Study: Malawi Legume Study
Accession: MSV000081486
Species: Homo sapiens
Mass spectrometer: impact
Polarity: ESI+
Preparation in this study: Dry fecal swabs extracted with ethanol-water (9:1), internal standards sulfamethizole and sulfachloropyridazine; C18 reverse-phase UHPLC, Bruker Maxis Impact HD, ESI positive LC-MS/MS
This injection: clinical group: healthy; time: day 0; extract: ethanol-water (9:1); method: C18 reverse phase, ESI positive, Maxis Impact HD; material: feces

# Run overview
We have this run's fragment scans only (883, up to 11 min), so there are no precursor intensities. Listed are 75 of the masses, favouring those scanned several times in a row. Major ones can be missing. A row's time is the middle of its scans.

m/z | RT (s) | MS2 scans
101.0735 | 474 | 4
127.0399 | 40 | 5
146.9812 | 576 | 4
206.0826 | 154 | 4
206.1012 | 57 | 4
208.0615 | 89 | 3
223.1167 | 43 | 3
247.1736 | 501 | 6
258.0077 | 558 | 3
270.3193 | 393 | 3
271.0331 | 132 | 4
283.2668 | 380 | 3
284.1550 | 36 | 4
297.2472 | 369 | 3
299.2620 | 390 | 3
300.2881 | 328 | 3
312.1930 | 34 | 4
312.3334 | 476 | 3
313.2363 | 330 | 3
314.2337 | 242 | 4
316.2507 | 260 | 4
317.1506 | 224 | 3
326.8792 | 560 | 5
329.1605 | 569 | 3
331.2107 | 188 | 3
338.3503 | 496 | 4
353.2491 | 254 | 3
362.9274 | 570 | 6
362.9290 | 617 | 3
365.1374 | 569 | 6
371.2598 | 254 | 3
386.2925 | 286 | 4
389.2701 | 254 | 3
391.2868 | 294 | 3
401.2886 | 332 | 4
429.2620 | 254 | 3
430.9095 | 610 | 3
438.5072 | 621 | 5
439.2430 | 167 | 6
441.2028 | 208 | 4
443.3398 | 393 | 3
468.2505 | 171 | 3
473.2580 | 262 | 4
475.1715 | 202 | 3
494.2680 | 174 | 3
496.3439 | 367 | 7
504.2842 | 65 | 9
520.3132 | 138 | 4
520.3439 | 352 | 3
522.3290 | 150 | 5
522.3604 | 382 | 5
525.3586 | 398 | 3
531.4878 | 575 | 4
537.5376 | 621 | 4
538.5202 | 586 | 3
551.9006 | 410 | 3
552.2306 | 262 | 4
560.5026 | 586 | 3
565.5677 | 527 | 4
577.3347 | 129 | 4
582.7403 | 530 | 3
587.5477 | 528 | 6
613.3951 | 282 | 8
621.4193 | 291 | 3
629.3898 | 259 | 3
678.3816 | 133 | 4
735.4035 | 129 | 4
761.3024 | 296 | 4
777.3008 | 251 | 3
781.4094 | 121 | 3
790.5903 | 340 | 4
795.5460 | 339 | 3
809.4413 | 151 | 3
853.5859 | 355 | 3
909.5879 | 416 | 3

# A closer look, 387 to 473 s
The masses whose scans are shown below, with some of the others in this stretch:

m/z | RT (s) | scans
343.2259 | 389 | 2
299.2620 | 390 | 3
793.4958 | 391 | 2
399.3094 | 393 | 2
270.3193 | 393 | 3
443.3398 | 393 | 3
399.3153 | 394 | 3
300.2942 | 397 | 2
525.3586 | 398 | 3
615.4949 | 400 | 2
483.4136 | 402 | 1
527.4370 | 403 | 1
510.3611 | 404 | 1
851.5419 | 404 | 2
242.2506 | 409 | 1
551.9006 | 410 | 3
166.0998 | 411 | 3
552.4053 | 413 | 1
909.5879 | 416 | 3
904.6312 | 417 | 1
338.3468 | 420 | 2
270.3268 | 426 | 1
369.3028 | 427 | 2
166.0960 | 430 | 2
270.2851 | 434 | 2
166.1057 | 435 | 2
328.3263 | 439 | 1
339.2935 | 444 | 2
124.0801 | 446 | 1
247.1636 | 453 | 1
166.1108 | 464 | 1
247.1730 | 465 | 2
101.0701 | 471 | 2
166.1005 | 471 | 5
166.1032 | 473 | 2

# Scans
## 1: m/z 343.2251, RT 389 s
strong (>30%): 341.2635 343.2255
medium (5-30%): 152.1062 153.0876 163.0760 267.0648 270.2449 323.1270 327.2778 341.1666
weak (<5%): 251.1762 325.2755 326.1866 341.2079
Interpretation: Ion formula probably C20H32NaO3+. A better scan would help confirm this.

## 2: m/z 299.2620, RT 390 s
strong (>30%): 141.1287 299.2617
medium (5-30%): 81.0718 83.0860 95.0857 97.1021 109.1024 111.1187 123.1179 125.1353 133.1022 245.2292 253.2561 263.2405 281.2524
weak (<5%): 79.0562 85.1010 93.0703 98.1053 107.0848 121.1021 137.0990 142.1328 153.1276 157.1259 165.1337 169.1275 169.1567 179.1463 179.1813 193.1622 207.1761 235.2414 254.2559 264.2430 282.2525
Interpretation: Neutral losses: H2O to 281.2524, 2 H2O to 263.2405, CH2O2 to 253.2561, 3 H2O to 245.2292. Fragments with one fitting formula: 97.1021 C7H13+, 95.0857 C7H11+, 93.0703 C7H9+, 85.1010 C6H13+, 83.0860 C6H11+.

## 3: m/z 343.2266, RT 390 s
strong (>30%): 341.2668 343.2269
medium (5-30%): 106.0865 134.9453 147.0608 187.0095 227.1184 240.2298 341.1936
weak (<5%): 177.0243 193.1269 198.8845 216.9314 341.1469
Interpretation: Ion formula probably C20H32NaO3+. A better scan would help confirm this.

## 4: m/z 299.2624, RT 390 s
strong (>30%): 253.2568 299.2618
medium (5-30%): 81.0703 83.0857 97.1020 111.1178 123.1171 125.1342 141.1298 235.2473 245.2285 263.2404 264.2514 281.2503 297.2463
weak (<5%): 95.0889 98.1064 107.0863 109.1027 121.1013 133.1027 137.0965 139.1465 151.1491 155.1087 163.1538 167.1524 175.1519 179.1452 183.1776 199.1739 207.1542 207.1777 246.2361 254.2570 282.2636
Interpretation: Neutral losses: H2O to 281.2503, 2 H2O to 263.2404, CH2O2 to 253.2568, CH2O2 + H2O to 235.2473. Fragments with one fitting formula: 97.1020 C7H13+, 83.0857 C6H11+, 81.0703 C6H9+.

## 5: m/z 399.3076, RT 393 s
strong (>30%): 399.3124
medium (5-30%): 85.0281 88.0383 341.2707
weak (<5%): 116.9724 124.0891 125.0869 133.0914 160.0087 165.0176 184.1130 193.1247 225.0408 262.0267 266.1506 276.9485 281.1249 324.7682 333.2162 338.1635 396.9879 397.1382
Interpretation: Fragments with one fitting formula: 88.0383 C3H6NO2+, 85.0281 C4H5O2+.

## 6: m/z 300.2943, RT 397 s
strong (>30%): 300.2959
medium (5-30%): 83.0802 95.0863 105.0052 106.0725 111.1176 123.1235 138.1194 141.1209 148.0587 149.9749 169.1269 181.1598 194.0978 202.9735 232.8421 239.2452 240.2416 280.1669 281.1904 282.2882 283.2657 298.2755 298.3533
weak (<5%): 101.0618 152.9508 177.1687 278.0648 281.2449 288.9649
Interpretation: Fragments with one fitting formula: 95.0863 C7H11+.

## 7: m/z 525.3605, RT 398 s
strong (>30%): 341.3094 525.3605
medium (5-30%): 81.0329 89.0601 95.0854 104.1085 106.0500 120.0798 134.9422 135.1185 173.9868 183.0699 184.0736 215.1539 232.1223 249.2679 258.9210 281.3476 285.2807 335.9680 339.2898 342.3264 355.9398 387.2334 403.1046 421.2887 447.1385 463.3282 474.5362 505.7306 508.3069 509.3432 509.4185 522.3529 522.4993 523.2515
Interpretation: Fragments with one fitting formula: 106.0500 C3H8NO3+, 95.0854 C7H11+, 89.0601 C4H9O2+. Often a marker: 89.0601 (polyethylene glycol unit); isomers are possible.

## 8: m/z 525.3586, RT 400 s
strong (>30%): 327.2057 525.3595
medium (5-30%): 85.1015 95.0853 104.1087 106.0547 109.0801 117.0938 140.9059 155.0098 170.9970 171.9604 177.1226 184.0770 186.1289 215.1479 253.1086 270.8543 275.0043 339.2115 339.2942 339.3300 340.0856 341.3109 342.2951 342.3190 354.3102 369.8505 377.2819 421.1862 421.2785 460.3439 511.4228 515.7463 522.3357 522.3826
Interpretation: Fragments with one fitting formula: 95.0853 C7H11+, 85.1015 C6H13+.

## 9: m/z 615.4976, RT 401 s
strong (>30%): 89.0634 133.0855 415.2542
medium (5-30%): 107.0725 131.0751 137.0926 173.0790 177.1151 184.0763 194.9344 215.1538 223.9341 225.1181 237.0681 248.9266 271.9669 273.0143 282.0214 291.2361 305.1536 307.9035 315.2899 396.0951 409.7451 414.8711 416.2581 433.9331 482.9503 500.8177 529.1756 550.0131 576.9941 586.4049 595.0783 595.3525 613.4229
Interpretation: Ion formula probably C37H68NaO5+. This spectrum alone may not be enough to confirm it. Some main peaks are unassigned, so the spectrum may be mixed.

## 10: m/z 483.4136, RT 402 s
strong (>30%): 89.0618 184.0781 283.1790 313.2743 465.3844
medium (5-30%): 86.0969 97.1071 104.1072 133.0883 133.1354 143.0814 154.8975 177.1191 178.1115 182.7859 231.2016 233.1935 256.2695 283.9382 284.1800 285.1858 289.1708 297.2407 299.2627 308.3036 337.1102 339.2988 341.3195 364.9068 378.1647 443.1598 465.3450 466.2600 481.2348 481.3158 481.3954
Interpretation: Fragments with one fitting formula: 104.1072 C5H14NO+, 86.0969 C5H12N+. Often a marker: 104.1072 (choline), 86.0969 (leucine or isoleucine immonium); isomers are possible.

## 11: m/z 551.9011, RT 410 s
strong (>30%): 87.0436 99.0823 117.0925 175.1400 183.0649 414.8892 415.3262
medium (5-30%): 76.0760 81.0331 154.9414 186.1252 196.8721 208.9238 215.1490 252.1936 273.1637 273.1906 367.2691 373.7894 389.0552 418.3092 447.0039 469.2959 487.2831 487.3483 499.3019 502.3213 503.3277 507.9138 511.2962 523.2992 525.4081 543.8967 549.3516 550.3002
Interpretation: Neutral losses: CO2 to 507.9138. Fragments with one fitting formula: 87.0436 C4H7O2+, 76.0760 C3H10NO+.

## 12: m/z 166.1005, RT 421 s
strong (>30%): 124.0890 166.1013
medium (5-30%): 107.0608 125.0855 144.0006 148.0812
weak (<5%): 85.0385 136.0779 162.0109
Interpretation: Neutral losses: C2H2O to 124.0890.

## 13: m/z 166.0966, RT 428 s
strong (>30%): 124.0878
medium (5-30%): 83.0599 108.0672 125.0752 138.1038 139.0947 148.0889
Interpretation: Candidate ion formulas, none certain: C8H12N3O+ 0.67. The first would be C8H11N3O as [M+H]+. Assuming C8H12N3O+: assigned product ions: 138.1038 C7H12N3+, 124.0878 C6H10N3+, 83.0599 C4H7N2+.

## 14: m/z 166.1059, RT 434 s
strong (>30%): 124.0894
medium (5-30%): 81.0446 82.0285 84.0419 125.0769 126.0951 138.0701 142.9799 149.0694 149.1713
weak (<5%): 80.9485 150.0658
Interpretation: No confident match or formula.

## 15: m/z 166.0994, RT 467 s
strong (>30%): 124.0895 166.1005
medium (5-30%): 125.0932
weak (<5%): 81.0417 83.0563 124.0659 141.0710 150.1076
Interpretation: Neutral losses: C2H2O to 124.0895. Candidate ion formulas, none certain: C6H17NO2P+ 0.11.

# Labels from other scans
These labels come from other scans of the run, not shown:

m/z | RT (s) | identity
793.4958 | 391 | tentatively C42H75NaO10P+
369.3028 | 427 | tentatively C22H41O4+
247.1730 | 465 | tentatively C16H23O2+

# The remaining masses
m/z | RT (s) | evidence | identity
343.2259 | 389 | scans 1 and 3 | tentatively C20H32NaO3+
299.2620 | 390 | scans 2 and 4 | unknown
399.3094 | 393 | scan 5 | unknown
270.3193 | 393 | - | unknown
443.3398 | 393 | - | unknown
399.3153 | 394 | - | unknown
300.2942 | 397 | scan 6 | unknown
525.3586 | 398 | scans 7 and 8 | unknown
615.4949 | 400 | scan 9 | tentatively C37H68NaO5+ (the spectrum may be mixed)
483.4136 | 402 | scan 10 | unknown
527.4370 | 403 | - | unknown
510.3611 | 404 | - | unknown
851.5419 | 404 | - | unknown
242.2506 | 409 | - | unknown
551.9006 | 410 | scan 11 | unknown
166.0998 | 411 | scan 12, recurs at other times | unknown (perhaps background, or a peak's tail)
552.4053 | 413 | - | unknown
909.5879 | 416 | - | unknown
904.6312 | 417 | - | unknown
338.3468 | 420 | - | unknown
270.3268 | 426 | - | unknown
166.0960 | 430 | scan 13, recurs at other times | unknown (perhaps background, or a peak's tail)
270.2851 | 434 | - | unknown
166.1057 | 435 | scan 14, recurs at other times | unknown (perhaps background, or a peak's tail)
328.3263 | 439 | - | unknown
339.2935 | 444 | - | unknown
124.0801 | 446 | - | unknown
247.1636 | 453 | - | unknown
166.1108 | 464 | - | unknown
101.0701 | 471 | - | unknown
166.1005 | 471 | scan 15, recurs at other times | unknown (perhaps background, or a peak's tail)
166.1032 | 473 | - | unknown